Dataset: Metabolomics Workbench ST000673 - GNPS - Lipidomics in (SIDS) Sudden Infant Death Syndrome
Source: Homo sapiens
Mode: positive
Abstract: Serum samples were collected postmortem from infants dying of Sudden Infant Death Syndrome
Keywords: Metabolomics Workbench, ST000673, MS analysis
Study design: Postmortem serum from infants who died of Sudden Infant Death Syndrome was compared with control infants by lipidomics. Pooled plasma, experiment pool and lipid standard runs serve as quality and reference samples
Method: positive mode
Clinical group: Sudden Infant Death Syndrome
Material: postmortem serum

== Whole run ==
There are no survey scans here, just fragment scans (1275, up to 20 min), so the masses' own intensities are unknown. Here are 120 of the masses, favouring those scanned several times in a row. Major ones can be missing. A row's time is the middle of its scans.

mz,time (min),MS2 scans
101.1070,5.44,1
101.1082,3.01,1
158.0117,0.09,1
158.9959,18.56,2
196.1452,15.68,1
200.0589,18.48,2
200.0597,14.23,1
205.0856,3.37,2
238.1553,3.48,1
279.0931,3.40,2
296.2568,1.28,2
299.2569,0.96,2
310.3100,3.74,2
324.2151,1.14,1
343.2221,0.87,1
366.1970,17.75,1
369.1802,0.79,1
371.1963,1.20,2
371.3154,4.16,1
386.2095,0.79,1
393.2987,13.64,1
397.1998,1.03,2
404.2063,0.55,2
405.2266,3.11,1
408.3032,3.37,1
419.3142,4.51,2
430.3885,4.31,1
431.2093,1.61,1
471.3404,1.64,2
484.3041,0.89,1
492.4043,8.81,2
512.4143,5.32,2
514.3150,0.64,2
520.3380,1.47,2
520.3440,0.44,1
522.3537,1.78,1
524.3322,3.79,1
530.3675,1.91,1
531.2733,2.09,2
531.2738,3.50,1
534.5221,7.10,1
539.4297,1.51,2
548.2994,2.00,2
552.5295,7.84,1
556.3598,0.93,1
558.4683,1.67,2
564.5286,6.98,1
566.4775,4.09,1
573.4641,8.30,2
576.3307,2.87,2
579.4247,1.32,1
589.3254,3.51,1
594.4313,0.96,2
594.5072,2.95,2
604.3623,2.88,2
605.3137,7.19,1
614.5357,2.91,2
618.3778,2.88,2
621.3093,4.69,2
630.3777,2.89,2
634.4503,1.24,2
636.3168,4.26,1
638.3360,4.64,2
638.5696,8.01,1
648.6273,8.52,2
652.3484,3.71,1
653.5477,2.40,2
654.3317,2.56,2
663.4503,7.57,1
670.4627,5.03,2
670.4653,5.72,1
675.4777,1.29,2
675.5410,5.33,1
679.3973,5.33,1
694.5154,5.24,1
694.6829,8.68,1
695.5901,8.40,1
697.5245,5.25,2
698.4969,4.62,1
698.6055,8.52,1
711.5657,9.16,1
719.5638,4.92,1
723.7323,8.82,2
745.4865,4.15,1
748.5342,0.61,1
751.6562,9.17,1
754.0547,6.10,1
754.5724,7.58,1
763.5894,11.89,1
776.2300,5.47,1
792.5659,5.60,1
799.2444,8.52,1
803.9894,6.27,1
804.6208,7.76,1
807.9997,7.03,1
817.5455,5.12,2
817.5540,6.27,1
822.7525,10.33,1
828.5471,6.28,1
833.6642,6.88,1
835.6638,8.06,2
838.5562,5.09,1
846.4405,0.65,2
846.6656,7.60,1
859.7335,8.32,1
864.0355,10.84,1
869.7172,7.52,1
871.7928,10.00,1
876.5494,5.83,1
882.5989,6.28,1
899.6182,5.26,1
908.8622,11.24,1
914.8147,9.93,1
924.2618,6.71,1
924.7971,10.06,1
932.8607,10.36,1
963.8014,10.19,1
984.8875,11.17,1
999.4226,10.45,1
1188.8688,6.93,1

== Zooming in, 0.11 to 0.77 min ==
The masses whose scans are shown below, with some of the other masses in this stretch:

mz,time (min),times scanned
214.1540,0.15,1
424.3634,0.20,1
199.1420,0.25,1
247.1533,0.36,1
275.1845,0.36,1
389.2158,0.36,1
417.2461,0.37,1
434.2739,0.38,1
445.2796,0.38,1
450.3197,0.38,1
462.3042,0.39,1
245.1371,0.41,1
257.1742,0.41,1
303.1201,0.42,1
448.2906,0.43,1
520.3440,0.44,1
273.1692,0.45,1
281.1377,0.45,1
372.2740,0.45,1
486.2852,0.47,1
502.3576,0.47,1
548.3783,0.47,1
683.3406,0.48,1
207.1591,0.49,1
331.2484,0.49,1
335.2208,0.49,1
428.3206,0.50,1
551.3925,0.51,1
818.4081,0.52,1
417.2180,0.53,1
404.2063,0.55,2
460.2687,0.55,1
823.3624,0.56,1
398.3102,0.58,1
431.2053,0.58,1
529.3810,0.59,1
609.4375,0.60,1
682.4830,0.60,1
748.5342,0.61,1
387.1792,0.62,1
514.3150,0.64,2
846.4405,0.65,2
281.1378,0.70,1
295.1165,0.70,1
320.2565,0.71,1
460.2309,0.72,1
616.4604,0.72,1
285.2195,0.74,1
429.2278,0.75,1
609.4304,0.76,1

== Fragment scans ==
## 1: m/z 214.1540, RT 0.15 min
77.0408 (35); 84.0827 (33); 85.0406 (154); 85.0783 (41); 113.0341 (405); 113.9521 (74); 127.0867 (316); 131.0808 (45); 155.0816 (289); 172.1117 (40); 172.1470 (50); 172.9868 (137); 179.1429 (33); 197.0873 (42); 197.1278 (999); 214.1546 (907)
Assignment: Best ion formula, uncertain: C10H20N3O2+. Estimated probability 0.74.
Peaks: 85.0406 C3H5N2O+; 113.0341 C4H5N2O2+; 127.0867 C6H11N2O+ loss of C4H9NO; 131.0808 C5H11N2O2+ loss of C5H9N; 155.0816 C7H11N2O2+ loss of C3H9N; 197.1278 C10H17N2O2+ loss of NH3; 214.1546 precursor

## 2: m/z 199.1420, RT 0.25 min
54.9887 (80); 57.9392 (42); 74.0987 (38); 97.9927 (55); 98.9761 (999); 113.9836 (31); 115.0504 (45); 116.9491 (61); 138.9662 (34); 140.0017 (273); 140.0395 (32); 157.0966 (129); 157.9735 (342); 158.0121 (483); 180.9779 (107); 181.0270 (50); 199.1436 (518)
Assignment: Best ion formula, uncertain: C10H19N2O2+. The call may need more than this one scan. Much of the strong signal is not assigned to this ion.

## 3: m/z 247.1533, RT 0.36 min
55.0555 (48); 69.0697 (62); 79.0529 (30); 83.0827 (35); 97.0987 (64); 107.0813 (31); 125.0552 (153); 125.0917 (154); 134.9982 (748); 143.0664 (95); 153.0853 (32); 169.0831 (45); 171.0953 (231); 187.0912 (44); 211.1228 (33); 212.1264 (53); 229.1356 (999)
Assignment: Ion formula C12H23O5+; adduct and structure open. This scan alone may not settle the call. Much of the strong signal is not assigned to this ion.

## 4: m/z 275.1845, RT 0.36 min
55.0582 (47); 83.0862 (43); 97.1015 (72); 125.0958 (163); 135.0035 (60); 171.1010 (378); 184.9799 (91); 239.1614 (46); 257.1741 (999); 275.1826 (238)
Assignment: Ion C14H27O5+, likely [M+H]+ of C14H26O5; structure open. Estimated probability 0.99.
Peaks: 83.0862 C6H11+; 97.1015 C7H13+; 125.0958 C8H13O+; 171.1010 C9H15O3+; 257.1741 C14H25O4+ loss of H2O; 275.1826 precursor
Structure candidates for C14H26O5 [M+H]+, most likely first: neopentyl glycol azelate, CC(C)(CO)COC(=O)CCCCCCCC(=O)O, p=45%; 9-(5-hydroxypentoxy)-9-oxononanoic acid, O=C(O)CCCCCCCC(=O)OCCCCCO, p=12%; something else, p=43%

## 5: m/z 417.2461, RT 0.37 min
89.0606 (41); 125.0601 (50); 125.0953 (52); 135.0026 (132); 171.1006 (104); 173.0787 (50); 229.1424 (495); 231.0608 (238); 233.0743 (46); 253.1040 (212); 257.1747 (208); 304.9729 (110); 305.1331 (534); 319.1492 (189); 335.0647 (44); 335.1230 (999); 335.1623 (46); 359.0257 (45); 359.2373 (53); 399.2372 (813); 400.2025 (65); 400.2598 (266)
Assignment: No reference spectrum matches. Formula: undetermined. Losses from the precursor: H2O to 399.2372. Small ions: 125.0601 C7H9O2+.

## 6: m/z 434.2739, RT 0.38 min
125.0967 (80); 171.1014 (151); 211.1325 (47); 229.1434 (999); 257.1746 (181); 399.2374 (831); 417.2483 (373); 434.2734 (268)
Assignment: Ion C21H40NO8+, likely [M+NH4]+ of C21H36O8; structure open. Estimated probability 1.00.
Peaks: 125.0967 C8H13O+; 171.1014 C9H15O3+; 211.1325 C12H19O3+; 229.1434 C12H21O4+; 257.1746 C14H25O4+; 399.2374 C21H35O7+ loss of H2O + NH3; 417.2483 C21H37O8+ loss of NH3; 434.2734 precursor
Structure candidates for C21H36O8 [M+NH4]+, most likely first: 9-[2-(8-carboxyoctanoyloxy)propoxy]-9-oxononanoic acid, CC(COC(=O)CCCCCCCC(=O)O)OC(=O)CCCCCCCC(=O)O, p=7%; CC(C)(COC(=O)CCCCCCCC(=O)O)COC(=O)CCCCCC(=O)O (in silico), p=5%; something else, p=88%

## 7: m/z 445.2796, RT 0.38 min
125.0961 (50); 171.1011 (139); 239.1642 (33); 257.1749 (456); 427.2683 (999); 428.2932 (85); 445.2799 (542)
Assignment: Ion C23H41O8+, likely [M+H]+ of C23H40O8; structure open. Estimated probability 0.91.
Peaks: 125.0961 C8H13O+; 171.1011 C9H15O3+; 257.1749 C14H25O4+; 427.2683 C23H39O7+ loss of H2O; 445.2799 precursor
Structure candidates for C23H40O8 [M+H]+, most likely first: CC(C)(COC(=O)CCCCCCCC(=O)O)COC(=O)CCCCCCCC(=O)O (in silico), p=14%; O=C(O)CCCCCCCC(=O)OCCCCCOC(=O)CCCCCCCC(=O)O (in silico), p=4%; something else, p=82%

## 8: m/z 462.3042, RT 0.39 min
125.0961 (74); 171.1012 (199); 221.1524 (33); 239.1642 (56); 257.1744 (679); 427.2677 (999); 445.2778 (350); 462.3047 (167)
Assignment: Elutes with scan 7, and together they fit one molecule, C23H40O8, as [M+H]+ there and [M+NH4]+ here. The ion is then C23H44NO8+.
Peaks: 125.0961 C8H13O+; 171.1012 C9H15O3+; 239.1642 C14H23O3+; 257.1744 C14H25O4+; 427.2677 C23H39O7+ loss of H2O + NH3; 445.2778 C23H41O8+ loss of NH3; 462.3047 precursor
Structure candidates for C23H40O8 [M+NH4]+, most likely first: CC(C)(COC(=O)CCCCCCCC(=O)O)COC(=O)CCCCCCCC(=O)O (in silico), p=7%; O=C(O)CCCCCCCC(=O)OCCCCCOC(=O)CCCCCCCC(=O)O (in silico), p=7%; something else, p=86%

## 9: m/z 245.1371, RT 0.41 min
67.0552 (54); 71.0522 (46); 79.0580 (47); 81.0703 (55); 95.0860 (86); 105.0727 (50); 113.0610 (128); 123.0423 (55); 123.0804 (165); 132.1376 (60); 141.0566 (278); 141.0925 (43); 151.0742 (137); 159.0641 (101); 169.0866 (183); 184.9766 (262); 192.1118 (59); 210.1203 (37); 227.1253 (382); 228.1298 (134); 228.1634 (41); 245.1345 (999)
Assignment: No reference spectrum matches. Formula: undetermined. Small ions: 95.0860 C7H11+, 81.0703 C6H9+, 67.0552 C5H7+.

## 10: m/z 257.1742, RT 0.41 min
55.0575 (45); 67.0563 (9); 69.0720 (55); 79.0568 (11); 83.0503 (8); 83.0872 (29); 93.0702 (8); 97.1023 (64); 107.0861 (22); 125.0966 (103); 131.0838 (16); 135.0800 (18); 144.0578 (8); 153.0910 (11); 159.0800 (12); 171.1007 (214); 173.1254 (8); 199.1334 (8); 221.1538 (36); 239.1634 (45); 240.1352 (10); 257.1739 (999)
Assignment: Elutes with scan 4, and the two masses fit one molecule, C14H26O5, as [M+H]+ there and [M+H-H2O]+ here. That would make the ion C14H25O4+.
Peaks: 97.1023 C7H13+; 107.0861 C8H11+; 125.0966 C8H13O+; 135.0800 C9H11O+; 153.0910 C9H13O2+; 159.0800 C11H11O+; 171.1007 C9H15O3+ loss of C5H10O; 221.1538 C14H21O2+ loss of 2 H2O; 239.1634 C14H23O3+ loss of H2O; 257.1739 precursor

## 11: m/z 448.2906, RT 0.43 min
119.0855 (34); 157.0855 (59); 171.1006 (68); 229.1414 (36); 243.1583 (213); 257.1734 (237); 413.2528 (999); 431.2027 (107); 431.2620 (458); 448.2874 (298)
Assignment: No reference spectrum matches. Formula candidates: C22H42NO8+ 0.69. The first would be C22H38O8 as [M+NH4]+. Under C22H42NO8+: peaks explained: 431.2620 C22H39O8+, 413.2528 C22H37O7+, 257.1734 C14H25O4+, 243.1583 C13H23O4+, 171.1006 C9H15O3+, 157.0855 C8H13O3+. Losses from the precursor: H2O + NH3 to 413.2528.

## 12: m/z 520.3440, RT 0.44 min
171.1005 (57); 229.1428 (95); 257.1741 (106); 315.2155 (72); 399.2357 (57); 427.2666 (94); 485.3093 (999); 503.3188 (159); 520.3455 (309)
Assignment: Ion C26H50NO9+, likely [M+NH4]+ of C26H46O9; structure open. Estimated probability 0.97.
Peaks: 171.1005 C9H15O3+; 229.1428 C12H21O4+; 257.1741 C14H25O4+; 315.2155 C17H31O5+; 427.2666 C23H39O7+; 485.3093 C26H45O8+ loss of H2O + NH3; 503.3188 C26H47O9+ loss of NH3; 520.3455 precursor
Structure candidates for C26H46O9 [M+NH4]+, most likely first: O=C(O)CCCCCCCC(=O)OCCCCCOC(=O)CCCCCCCC(=O)OCCCO (in silico), p=15%; something else, p=85%

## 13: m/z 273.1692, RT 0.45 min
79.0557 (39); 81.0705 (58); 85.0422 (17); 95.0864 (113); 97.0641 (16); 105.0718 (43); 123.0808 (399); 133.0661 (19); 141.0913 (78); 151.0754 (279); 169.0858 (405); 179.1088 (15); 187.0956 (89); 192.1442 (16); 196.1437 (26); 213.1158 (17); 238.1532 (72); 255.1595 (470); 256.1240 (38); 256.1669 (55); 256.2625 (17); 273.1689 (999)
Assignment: Ion formula C14H25O5+; adduct and structure open. Estimated probability 0.99.
Peaks: 81.0705 C6H9+; 95.0864 C7H11+; 123.0808 C8H11O+; 141.0913 C8H13O2+; 169.0858 C9H13O3+; 187.0956 C9H15O4+ loss of C5H10O; 255.1595 C14H23O4+ loss of H2O; 273.1689 precursor

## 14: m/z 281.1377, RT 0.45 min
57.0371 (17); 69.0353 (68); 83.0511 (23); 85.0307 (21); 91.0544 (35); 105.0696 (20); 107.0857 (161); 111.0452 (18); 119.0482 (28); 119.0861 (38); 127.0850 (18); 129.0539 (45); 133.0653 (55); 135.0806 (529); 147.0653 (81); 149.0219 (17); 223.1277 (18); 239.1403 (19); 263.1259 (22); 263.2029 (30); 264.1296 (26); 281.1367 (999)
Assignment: Ion formula C15H21O5+; adduct and structure open. Estimated probability 0.99.
Peaks: 91.0544 C7H7+; 107.0857 C8H11+; 119.0482 C8H7O+; 119.0861 C9H11+; 129.0539 C6H9O3+; 133.0653 C9H9O+; 135.0806 C9H11O+; 147.0653 C6H11O4+; 263.1259 C15H19O4+ loss of H2O; 281.1367 precursor

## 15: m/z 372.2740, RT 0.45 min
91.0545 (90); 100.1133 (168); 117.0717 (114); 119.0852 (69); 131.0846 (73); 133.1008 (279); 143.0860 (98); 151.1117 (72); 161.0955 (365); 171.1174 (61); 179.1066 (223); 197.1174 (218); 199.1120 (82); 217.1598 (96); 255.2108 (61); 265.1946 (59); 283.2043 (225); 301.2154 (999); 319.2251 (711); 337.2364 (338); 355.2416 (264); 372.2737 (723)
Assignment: Ion C20H38NO5+, likely [M+NH4]+ of C20H34O5; structure open. Estimated probability 0.99.
Peaks: 91.0545 C7H7+; 119.0852 C9H11+; 131.0846 C10H11+; 133.1008 C10H13+; 143.0860 C11H11+; 151.1117 C10H15O+; 161.0955 C11H13O+; 171.1174 C13H15+; 179.1066 C11H15O2+; 197.1174 C11H17O3+; 199.1120 C14H15O+; 255.2108 C19H27+; 283.2043 C20H27O+; 301.2154 C20H29O2+; 319.2251 C20H31O3+ loss of 2 H2O + NH3; 337.2364 C20H33O4+ loss of H2O + NH3; 372.2737 precursor
Structure candidates for C20H34O5 [M+NH4]+, most likely first: PGD1, CCCCCC(O)C=CC1C(=O)CC(O)C1CCCCCCC(=O)O, p=38%; 11-epi-8-F2t-IsoP, CCCCCC1C(O)CC(O)C1C=CC(O)CC=CCCCC(=O)O, p=3%; something else, p=59%

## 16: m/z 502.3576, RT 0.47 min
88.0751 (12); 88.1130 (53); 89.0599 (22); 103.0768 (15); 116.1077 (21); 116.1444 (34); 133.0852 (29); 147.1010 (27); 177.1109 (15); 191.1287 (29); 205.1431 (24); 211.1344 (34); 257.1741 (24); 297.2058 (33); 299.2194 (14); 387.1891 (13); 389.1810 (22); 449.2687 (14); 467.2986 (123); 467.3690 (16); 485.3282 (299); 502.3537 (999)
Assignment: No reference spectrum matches. Formula: undetermined. Small ions: 116.1444 C7H18N+, 116.1077 C6H14NO+, 89.0599 C4H9O2+, 88.1130 C5H14N+.

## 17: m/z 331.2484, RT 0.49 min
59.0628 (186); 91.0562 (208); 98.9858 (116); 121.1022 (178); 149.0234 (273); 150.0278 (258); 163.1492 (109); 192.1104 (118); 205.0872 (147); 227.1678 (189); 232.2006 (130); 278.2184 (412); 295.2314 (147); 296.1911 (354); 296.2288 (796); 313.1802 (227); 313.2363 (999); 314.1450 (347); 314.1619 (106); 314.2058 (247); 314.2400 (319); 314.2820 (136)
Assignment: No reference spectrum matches. Formula: undetermined. Small ions: 163.1492 C12H19+, 121.1022 C9H13+.

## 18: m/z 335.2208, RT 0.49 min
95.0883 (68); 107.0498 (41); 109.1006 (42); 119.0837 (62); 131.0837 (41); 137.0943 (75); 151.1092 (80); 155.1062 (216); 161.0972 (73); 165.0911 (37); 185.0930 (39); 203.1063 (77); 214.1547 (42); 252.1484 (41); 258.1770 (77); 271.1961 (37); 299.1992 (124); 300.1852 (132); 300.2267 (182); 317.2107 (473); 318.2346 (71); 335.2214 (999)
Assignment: Ion formula C20H31O4+; adduct and structure open. Estimated probability 1.00.
Peaks: 107.0498 C7H7O+; 109.1006 C8H13+; 155.1062 C9H15O2+; 165.0911 C10H13O2+; 203.1063 C13H15O2+; 299.1992 C20H27O2+ loss of 2 H2O; 317.2107 C20H29O3+ loss of H2O; 335.2214 precursor

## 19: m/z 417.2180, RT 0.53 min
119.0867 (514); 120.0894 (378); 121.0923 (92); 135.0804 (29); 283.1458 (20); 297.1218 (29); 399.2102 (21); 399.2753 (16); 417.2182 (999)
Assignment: C23H30FN2O4+ fits the precursor's mass; [M+H]+ of C23H29FN2O4. Structure not assigned.
Peaks: 297.1218 C17H17N2O3+; 399.2102 C23H28FN2O3+ loss of H2O; 417.2182 precursor

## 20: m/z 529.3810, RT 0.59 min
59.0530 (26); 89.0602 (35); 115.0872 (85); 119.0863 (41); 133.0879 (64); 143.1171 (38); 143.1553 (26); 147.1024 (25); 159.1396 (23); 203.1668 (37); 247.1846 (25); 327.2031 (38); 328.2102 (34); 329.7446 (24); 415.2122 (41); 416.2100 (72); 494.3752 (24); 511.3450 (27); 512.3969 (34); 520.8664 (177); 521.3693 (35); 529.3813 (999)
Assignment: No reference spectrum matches. Formula: undetermined. Small ions: 147.1024 C7H15O3+, 143.1553 C8H19N2+, 119.0863 C9H11+, 115.0872 C5H11N2O+, 89.0602 C4H9O2+.

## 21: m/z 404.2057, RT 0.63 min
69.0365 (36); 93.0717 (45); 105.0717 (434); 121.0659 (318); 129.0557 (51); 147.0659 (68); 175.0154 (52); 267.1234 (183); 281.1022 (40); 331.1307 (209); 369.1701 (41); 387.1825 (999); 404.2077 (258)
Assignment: Ion C22H30NO6+, likely [M+NH4]+ of C22H26O6; structure open. Estimated probability 0.99.
Peaks: 121.0659 C8H9O+; 129.0557 C6H9O3+; 147.0659 C6H11O4+; 267.1234 C14H19O5+; 281.1022 C14H17O6+; 369.1701 C22H25O5+ loss of H2O + NH3; 387.1825 C22H27O6+ loss of NH3; 404.2077 precursor
Structure candidates for C22H26O6 [M+NH4]+, most likely first: Cc1ccc(C2OC3COC(c4ccc(C)cc4)OC3C(C(O)CO)O2)cc1, p=47%; Cc1cccc(C2OC3COC(c4cccc(C)c4)OC3C(C(O)CO)O2)c1, p=6%; Cc1ccccc1C1OC2COC(c3ccccc3C)OC2C(C(O)CO)O1, p=5%; Cc1ccc(C2OCC(C3OC(c4ccc(C)cc4)OC3C(O)CO)O2)cc1, p=4%; something else, p=38%

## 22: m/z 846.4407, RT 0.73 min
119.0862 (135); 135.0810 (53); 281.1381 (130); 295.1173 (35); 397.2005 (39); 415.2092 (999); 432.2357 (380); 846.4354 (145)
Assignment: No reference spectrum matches. Formula: undetermined. Small ions: 135.0810 C9H11O+, 119.0862 C9H11+.

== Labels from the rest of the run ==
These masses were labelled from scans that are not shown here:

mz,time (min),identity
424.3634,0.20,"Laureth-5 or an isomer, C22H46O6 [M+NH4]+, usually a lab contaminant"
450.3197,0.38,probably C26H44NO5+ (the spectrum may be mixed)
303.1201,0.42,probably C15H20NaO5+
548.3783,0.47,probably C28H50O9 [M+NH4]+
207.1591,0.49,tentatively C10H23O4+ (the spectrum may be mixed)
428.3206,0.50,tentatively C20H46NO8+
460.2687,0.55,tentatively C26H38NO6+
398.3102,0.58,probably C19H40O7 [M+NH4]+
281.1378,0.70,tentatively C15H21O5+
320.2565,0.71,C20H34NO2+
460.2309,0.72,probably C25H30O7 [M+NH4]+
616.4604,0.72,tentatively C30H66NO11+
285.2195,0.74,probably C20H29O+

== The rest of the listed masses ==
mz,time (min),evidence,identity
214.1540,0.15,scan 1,tentatively C10H20N3O2+
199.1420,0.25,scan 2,tentatively C10H19N2O2+ (the spectrum may be mixed)
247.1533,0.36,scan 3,probably C12H23O5+ (the spectrum may be mixed)
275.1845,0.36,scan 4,probably C14H26O5 [M+H]+
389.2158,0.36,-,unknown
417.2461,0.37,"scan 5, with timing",probably [M+H]+ of the molecule that gives 434.2739 (C21H36O8)
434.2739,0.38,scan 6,probably C21H36O8 [M+NH4]+
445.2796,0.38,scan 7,probably C23H40O8 [M+H]+
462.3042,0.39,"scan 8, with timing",probably [M+NH4]+ of the molecule that gives 445.2796 (C23H40O8)
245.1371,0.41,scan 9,unknown
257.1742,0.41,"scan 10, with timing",probably [M+H-H2O]+ of the molecule that gives 275.1845 (C14H26O5)
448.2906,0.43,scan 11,unknown
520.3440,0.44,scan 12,probably C26H46O9 [M+NH4]+
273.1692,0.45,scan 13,C14H25O5+
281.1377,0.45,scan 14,C15H21O5+
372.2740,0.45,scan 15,probably C20H34O5 [M+NH4]+
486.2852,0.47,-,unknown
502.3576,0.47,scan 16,unknown
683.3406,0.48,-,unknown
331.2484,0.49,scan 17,unknown
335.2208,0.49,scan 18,C20H31O4+
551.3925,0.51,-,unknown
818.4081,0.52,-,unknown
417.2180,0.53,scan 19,probably C23H29FN2O4 [M+H]+
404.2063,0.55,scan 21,probably C22H26O6 [M+NH4]+
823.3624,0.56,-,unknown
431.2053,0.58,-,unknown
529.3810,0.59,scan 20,unknown
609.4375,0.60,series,"probably a PEG-type polymer or detergent, one of a series 44.026 Da apart in neutral mass"
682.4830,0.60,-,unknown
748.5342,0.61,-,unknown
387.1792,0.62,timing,probably [M+H]+ of the molecule that gives 404.2063 (C22H26O6)
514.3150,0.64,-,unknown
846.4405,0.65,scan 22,unknown
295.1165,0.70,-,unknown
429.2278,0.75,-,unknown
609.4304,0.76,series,"probably a PEG-type polymer or detergent, one of a series 44.026 Da apart in neutral mass"

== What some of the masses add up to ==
- At 0.36 min, 2 masses probably come from one molecule, C14H26O5: 275.1845 [M+H]+ and 257.1742 [M+H-H2O]+.
- At 0.38 min, 2 masses probably come from one molecule, C21H36O8: 434.2739 [M+NH4]+ and 417.2461 [M+H]+.
- At 0.38 min, 2 masses probably come from one molecule, C23H40O8: 445.2796 [M+H]+ and 462.3042 [M+NH4]+.
- At 0.55 min, 2 masses probably come from one molecule, C22H26O6: 404.2063 [M+NH4]+ and 387.1792 [M+H]+.